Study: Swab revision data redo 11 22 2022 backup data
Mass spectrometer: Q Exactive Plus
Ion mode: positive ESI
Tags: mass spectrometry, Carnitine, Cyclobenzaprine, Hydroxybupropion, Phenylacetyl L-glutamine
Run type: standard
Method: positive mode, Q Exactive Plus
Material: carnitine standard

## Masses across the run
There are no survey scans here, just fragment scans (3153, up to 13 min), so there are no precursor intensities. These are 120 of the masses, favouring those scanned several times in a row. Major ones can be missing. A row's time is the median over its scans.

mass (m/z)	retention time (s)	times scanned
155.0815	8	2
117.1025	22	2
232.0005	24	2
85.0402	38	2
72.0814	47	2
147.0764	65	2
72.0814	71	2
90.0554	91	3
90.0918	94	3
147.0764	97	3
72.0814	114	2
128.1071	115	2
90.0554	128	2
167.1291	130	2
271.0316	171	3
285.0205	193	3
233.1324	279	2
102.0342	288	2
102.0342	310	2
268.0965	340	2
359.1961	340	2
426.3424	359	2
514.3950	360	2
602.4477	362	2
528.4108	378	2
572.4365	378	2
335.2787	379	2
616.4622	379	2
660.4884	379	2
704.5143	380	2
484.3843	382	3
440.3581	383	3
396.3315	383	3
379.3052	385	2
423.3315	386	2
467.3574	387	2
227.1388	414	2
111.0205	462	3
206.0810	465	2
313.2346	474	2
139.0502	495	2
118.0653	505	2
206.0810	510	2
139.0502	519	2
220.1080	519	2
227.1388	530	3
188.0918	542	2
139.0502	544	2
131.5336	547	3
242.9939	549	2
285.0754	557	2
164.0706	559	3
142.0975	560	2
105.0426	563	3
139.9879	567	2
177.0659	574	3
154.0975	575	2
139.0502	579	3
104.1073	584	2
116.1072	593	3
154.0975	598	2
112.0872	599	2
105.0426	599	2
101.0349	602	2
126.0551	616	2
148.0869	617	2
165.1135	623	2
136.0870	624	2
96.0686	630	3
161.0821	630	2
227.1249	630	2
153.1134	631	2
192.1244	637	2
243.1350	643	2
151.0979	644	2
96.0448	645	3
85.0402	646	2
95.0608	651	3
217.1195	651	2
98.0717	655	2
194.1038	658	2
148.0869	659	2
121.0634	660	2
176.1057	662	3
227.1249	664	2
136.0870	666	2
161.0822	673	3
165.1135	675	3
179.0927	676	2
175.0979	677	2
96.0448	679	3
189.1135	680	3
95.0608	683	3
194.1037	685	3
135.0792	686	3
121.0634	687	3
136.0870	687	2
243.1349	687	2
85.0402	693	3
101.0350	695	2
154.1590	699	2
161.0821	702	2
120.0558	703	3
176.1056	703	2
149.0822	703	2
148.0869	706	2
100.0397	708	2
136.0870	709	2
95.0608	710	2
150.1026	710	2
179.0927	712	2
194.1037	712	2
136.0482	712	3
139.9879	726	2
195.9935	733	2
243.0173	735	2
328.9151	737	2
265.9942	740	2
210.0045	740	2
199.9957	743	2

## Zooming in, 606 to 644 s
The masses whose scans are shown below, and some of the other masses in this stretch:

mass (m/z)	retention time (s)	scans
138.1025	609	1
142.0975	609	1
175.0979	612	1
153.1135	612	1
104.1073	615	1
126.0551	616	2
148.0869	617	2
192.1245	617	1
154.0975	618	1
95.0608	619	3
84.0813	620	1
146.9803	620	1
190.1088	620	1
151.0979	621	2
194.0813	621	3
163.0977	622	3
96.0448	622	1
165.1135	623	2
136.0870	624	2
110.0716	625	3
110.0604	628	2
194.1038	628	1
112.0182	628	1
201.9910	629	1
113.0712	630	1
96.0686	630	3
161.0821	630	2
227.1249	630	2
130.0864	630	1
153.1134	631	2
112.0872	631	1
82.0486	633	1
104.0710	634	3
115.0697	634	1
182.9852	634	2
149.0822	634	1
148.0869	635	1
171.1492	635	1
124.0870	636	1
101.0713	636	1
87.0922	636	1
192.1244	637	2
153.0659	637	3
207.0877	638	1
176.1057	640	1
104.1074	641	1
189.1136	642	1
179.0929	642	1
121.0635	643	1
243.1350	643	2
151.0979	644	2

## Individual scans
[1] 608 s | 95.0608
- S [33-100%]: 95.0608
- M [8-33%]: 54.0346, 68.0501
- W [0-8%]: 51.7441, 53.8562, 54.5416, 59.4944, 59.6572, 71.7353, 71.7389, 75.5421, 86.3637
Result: The ion is C5H7N2+. Estimated probability 1.00.
Assigned peaks: 95.0608: C5H7N2+ precursor; 68.0501: C4H6N+ loss of HCN; 54.0346: C3H4N+ loss of C2H3N

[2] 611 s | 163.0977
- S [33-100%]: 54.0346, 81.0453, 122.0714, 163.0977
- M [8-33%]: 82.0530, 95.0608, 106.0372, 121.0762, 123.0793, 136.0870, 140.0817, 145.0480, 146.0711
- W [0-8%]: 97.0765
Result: The ion is C8H11N4+. Estimated probability 1.00.
Assigned peaks: 163.0977: C8H11N4+ precursor; 146.0711: C8H8N3+ loss of NH3; 136.0870: C7H10N3+ loss of HCN; 123.0793: C6H9N3+•; 122.0714: C6H8N3+ loss of C2H3N; 121.0762: C7H9N2+ loss of CH2N2; 97.0765: C5H9N2+ loss of C3H2N2; 95.0608: C5H7N2+ loss of C3H4N2; 81.0453: C4H5N2+ loss of C4H6N2; 54.0346: C3H4N+

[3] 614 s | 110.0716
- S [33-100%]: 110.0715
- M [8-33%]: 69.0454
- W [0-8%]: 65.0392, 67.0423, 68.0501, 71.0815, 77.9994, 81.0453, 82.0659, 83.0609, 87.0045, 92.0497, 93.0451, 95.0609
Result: The ion is C5H8N3+. Estimated probability 1.00.
Assigned peaks: 110.0715: C5H8N3+ precursor; 93.0451: C5H5N2+ loss of NH3; 83.0609: C4H7N2+ loss of HCN; 69.0454: C3H5N2+ loss of C2H3N; 68.0501: C4H6N+ loss of CH2N2

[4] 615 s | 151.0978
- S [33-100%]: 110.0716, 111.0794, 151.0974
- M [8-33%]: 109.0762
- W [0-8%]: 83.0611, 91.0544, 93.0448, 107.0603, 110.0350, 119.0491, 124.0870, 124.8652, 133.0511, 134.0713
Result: The ion is C7H11N4+. Estimated probability 1.00.
Assigned peaks: 151.0974: C7H11N4+ precursor; 134.0713: C7H8N3+ loss of NH3; 124.0870: C6H10N3+ loss of HCN; 110.0716: C5H8N3+ loss of C2H3N; 109.0762: C6H9N2+ loss of CH2N2; 107.0603: C6H7N2+ loss of CH4N2; 83.0611: C4H7N2+ loss of C3H4N2

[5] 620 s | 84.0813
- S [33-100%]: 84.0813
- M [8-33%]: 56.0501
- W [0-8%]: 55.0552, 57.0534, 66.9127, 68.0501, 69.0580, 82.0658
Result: Likely formula C5H9N ([M+H]+, ion C5H10N+). Estimated probability 0.71.
Assigned peaks: 84.0813: C5H10N+ precursor; 68.0501: C4H6N+ loss of CH4; 56.0501: C3H6N+ loss of C2H4; 55.0552: C4H7+ loss of CH3N
Chance of each structure for C5H9N [M+H]+: Pentanenitrile, CCCCC#N: 0.12; N-ethylcyclopropen-1-amine, CCNC1=CC1: 0.04; something else: 0.84

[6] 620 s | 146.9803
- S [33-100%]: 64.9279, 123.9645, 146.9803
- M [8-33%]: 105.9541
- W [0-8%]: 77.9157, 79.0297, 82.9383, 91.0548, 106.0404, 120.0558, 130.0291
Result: Reads as magnesium adduct ion (MgC2H4N2O2Cl+). Estimated probability 0.69.

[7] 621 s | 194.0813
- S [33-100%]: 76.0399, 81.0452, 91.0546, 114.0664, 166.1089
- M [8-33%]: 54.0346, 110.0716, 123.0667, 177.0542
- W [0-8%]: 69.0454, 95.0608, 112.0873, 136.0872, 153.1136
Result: Likely Phenylacetylglycine, O=C(O)CNC(=O)Cc1ccccc1 (C10H11NO3, [M+H]+).

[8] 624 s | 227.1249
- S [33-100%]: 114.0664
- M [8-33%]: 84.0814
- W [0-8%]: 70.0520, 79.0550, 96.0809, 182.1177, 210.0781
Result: The ion at 114.0664 would be the monomer if this is a proton-bound dimer. By mass alone: 114.0664 C4H8N3O+. Candidate ion formulas, none certain: C8H15N6O2+ 0.35. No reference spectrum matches.

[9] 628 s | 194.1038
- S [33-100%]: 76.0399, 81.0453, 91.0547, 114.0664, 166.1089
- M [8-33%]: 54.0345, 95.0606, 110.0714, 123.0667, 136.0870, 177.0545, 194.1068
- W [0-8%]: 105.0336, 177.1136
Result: Ion formula probably C8H12N5O+. The call may need more than this one scan. Estimated probability 0.81.
Assigned peaks: 166.1089: C7H12N5+ loss of CO; 136.0870: C7H10N3+ loss of CH2N2O; 123.0667: C5H7N4+ loss of C3H5NO; 114.0664: C4H8N3O+ loss of C4H4N2; 110.0714: C5H8N3+ loss of C3H4N2O; 95.0606: C5H7N2+ loss of C3H5N3O; 81.0453: C4H5N2+; 54.0345: C3H4N+

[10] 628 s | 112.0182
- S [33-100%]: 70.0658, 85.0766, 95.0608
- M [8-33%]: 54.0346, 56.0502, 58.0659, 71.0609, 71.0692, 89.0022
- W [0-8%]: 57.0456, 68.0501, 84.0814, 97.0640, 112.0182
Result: No confident formula. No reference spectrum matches.

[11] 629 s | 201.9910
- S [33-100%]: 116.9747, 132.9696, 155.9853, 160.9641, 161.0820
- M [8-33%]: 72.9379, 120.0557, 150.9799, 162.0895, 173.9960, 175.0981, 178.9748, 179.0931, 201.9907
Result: Reads as iron adduct ion (FeC4H8N3O3+). Estimated probability 0.96.

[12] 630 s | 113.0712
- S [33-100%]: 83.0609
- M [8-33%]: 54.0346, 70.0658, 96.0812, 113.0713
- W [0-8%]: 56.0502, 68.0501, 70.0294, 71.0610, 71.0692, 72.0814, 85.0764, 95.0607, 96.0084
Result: Likely formula C5H8N2O ([M+H]+, ion C5H9N2O+). Estimated probability 0.76.
Assigned peaks: 113.0713: C5H9N2O+ precursor; 95.0607: C5H7N2+ loss of H2O; 83.0609: C4H7N2+ loss of CH2O; 70.0658: C4H8N+ loss of HNCO; 70.0294: C3H4NO+ loss of C2H5N; 54.0346: C3H4N+ loss of C2H5NO

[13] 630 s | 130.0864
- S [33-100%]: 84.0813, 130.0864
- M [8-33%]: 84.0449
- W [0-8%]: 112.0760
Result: [M+H]+ of C6H11NO2; best candidate, uncertain: Pipecolic acid, O=C(O)C1CCCCN1. Estimated probability 0.61.
Assigned peaks: 130.0864: C6H12NO2+ precursor; 84.0813: C5H10N+ loss of CH2O2; 84.0449: C4H6NO+ loss of C2H6O
Chance of each structure for C6H11NO2 [M+H]+: Pipecolic acid, O=C(O)C1CCCCN1: 0.61; something else: 0.39

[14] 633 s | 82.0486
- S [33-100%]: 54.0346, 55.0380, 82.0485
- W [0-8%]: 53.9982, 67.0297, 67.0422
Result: Mass differences fit HCN to 55.0380. No confident formula. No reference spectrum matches.

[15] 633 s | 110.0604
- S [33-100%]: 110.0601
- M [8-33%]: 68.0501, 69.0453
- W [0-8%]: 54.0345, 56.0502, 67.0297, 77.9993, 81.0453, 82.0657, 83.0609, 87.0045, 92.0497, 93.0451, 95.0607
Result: The ion is C6H8NO+. Possibly formed in the source.

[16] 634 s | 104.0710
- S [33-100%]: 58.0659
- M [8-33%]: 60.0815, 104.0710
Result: Likely formula C4H9NO2 ([M+H]+, ion C4H10NO2+). Estimated probability 0.98.
Assigned peaks: 104.0710: C4H10NO2+ precursor; 60.0815: C3H10N+ loss of CO2; 58.0659: C3H8N+ loss of CH2O2
Chance of each structure for C4H9NO2 [M+H]+: 2-aminobutyric acid, CCC(N)C(=O)O: 0.14; Dimethylglycine, CN(C)CC(=O)O: 0.04; N-Ethylglycine, CCNCC(=O)O: 0.03; something else: 0.79

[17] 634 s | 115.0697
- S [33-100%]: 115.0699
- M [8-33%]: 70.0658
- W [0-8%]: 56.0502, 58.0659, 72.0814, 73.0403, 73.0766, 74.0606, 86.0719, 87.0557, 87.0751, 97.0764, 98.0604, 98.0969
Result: Mass differences fit CO to 87.0751. No confident formula. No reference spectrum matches.

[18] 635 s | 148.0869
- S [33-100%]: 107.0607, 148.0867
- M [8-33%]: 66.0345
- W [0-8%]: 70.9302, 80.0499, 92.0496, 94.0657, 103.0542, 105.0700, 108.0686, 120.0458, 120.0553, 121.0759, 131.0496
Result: The ion is C8H10N3+. Estimated probability 1.00.
Assigned peaks: 148.0867: C8H10N3+ precursor; 121.0759: C7H9N2+ loss of HCN; 120.0553: C6H6N3+ loss of C2H4; 107.0607: C6H7N2+ loss of C2H3N; 92.0496: C6H6N+ loss of C2H4N2; 80.0499: C5H6N+ loss of C3H4N2; 66.0345: C4H4N+ loss of C4H6N2

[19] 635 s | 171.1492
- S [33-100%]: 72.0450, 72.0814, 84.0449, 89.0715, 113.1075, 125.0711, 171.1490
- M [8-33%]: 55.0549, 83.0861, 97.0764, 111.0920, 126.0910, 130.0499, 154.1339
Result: Likely formula C9H18N2O ([M+H]+, ion C9H19N2O+). Estimated probability 0.84.
Assigned peaks: 171.1490: C9H19N2O+ precursor; 126.0910: C7H12NO+ loss of C2H7N; 113.1075: C6H13N2+ loss of C3H6O; 111.0920: C6H11N2+ loss of C3H8O; 97.0764: C5H9N2+ loss of C4H10O; 89.0715: C3H9N2O+ loss of C6H10; 84.0449: C4H6NO+ loss of C5H13N; 83.0861: C6H11+ loss of C3H8N2O; 72.0814: C4H10N+ loss of C5H9NO; 72.0450: C3H6NO+ loss of C6H13N; 55.0549: C4H7+

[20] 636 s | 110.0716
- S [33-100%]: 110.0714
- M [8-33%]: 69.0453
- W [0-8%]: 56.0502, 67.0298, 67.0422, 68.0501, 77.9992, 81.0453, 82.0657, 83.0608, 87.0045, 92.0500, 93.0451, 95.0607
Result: The ion is C5H8N3+. Estimated probability 1.00.
Assigned peaks: 110.0714: C5H8N3+ precursor; 93.0451: C5H5N2+ loss of NH3; 83.0608: C4H7N2+ loss of HCN; 81.0453: C4H5N2+ loss of CH3N; 69.0453: C3H5N2+ loss of C2H3N; 68.0501: C4H6N+ loss of CH2N2

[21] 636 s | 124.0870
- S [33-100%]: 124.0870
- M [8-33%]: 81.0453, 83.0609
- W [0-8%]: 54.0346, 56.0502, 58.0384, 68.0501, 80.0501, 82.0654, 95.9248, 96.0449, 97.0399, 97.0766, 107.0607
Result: The ion is C6H10N3+. Estimated probability 1.00.
Assigned peaks: 124.0870: C6H10N3+ precursor; 107.0607: C6H7N2+ loss of NH3; 97.0766: C5H9N2+ loss of HCN; 83.0609: C4H7N2+ loss of C2H3N; 82.0654: C5H8N+ loss of CH2N2; 81.0453: C4H5N2+ loss of C2H5N; 80.0501: C5H6N+ loss of CH4N2; 68.0501: C4H6N+ loss of C2H4N2; 56.0502: C3H6N+ loss of C3H4N2; 54.0346: C3H4N+ loss of C3H6N2

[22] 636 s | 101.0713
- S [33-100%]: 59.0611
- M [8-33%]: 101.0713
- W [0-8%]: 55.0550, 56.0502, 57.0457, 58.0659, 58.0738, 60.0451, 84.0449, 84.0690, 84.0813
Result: Likely formula C4H8N2O ([M+H]+, ion C4H9N2O+). Estimated probability 0.81.
Assigned peaks: 101.0713: C4H9N2O+ precursor; 60.0451: C2H6NO+ loss of C2H3N; 59.0611: C2H7N2+ loss of C2H2O; 58.0659: C3H8N+ loss of HNCO; 56.0502: C3H6N+ loss of CH3NO
Chance of each structure for C4H8N2O [M+H]+: N-(1-aminoethylidene)acetamide, CC(=O)N=C(C)N: 0.10; N-(methyliminomethyl)acetamide, CN=CNC(C)=O: 0.05; something else: 0.85

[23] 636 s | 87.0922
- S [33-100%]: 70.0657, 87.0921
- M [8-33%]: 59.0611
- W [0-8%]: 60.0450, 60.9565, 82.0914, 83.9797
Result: Likely formula C4H10N2 ([M+H]+, ion C4H11N2+). Estimated probability 0.85.
Assigned peaks: 87.0921: C4H11N2+ precursor; 70.0657: C4H8N+ loss of NH3; 59.0611: C2H7N2+ loss of C2H4

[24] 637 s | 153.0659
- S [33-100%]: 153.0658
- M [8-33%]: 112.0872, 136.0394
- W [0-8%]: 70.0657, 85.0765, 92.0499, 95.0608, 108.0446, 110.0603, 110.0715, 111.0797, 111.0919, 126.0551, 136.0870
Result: The ion is C7H9N2O2+. Estimated probability 0.99.
Assigned peaks: 153.0658: C7H9N2O2+ precursor; 136.0394: C7H6NO2+ loss of NH3; 126.0551: C6H8NO2+ loss of HCN; 110.0603: C6H8NO+ loss of HNCO; 108.0446: C6H6NO+ loss of CH3NO; 95.0608: C5H7N2+ loss of C2H2O2; 92.0499: C6H6N+ loss of CH3NO2; 70.0657: C4H8N+ loss of C3HNO2

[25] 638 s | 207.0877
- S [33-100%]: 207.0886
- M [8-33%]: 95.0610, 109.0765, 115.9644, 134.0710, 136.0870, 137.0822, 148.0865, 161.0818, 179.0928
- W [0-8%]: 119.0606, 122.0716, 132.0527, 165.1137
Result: Likely formula C9H10N4O2 ([M+H]+, ion C9H11N4O2+). Estimated probability 0.81.
Assigned peaks: 207.0886: C9H11N4O2+ precursor; 179.0928: C8H11N4O+ loss of CO; 161.0818: C8H9N4+ loss of CH2O2; 148.0865: C8H10N3+ loss of CHNO2; 137.0822: C6H9N4+ loss of C3H2O2; 136.0870: C7H10N3+ loss of C2HNO2; 134.0710: C7H8N3+ loss of C2H3NO2; 122.0716: C6H8N3+ loss of C3H3NO2; 119.0606: C7H7N2+ loss of C2H4N2O2; 109.0765: C6H9N2+ loss of C3H2N2O2; 95.0610: C5H7N2+

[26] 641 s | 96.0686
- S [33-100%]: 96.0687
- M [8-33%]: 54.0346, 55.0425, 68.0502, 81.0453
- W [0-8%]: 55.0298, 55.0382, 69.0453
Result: By mass alone: 81.0453 C4H5N2+, 69.0453 C3H5N2+, 68.0502 C4H6N+, 55.0298 C2H3N2+, 54.0346 C3H4N+. No confident formula. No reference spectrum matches.

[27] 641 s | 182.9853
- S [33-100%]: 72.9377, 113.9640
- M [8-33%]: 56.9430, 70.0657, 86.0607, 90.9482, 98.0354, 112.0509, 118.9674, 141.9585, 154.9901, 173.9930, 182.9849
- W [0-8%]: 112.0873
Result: Reads as iron adduct ion (FeC5H7N2O2+). Estimated probability 0.89.

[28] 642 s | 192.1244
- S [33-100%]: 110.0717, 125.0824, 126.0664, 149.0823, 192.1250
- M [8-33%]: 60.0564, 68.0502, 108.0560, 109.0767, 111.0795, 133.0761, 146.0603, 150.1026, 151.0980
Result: The ion is C9H14N5+. Estimated probability 0.98.
Assigned peaks: 192.1250: C9H14N5+ precursor; 151.0980: C7H11N4+ loss of C2H3N; 150.1026: C8H12N3+ loss of CH2N2; 149.0823: C7H9N4+ loss of C2H5N; 133.0761: C8H9N2+ loss of CH5N3; 125.0824: C5H9N4+ loss of C4H5N; 110.0717: C5H8N3+ loss of C4H6N2; 109.0767: C6H9N2+ loss of C3H5N3; 108.0560: C5H6N3+ loss of C4H8N2; 68.0502: C4H6N+

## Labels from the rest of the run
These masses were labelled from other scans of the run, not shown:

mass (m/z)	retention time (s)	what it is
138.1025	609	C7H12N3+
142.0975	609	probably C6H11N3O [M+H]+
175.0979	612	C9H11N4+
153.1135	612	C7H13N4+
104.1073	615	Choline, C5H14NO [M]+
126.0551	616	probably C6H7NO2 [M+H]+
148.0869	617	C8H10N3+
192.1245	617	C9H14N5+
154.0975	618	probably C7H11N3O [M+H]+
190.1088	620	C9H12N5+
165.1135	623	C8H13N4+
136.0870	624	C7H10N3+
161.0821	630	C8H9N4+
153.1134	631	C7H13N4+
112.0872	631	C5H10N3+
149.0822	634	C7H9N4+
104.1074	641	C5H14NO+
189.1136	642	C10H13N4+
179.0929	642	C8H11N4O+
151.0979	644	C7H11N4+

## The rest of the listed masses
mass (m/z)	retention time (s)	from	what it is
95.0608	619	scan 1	C5H7N2+
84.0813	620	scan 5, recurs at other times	probably C5H9N [M+H]+ (perhaps background, or a peak's tail)
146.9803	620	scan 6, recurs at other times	probably a magnesium adduct ion (perhaps background, or a peak's tail)
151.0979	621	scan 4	C7H11N4+
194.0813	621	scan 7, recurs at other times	likely Phenylacetylglycine, C10H11NO3 [M+H]+ (perhaps background, or a peak's tail)
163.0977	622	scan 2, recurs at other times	C8H11N4+ (perhaps background, or a peak's tail)
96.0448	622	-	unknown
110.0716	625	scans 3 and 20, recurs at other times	C5H8N3+ (perhaps background, or a peak's tail)
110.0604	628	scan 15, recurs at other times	probably C6H8NO+ (perhaps background, or a peak's tail)
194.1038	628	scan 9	tentatively C8H12N5O+
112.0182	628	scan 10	unknown
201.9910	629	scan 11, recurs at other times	probably an iron adduct ion (perhaps background, or a peak's tail)
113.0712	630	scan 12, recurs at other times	probably C5H8N2O [M+H]+ (perhaps background, or a peak's tail)
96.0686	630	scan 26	unknown
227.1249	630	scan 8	unknown
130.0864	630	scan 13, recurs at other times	tentatively Pipecolic acid, C6H11NO2 [M+H]+ (perhaps background, or a peak's tail)
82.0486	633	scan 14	unknown
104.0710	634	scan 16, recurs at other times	probably C4H9NO2 [M+H]+ (perhaps background, or a peak's tail)
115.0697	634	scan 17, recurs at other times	unknown (perhaps background, or a peak's tail)
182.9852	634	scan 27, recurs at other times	probably an iron adduct ion (perhaps background, or a peak's tail)
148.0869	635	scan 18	C8H10N3+
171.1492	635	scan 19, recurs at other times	probably C9H18N2O [M+H]+ (perhaps background, or a peak's tail)
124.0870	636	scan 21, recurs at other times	C6H10N3+ (perhaps background, or a peak's tail)
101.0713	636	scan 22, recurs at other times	probably C4H8N2O [M+H]+ (perhaps background, or a peak's tail)
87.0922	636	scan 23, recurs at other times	probably C4H10N2 [M+H]+ (perhaps background, or a peak's tail)
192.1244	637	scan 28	C9H14N5+
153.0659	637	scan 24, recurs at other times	C7H9N2O2+ (perhaps background, or a peak's tail)
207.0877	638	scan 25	probably C9H10N4O2 [M+H]+
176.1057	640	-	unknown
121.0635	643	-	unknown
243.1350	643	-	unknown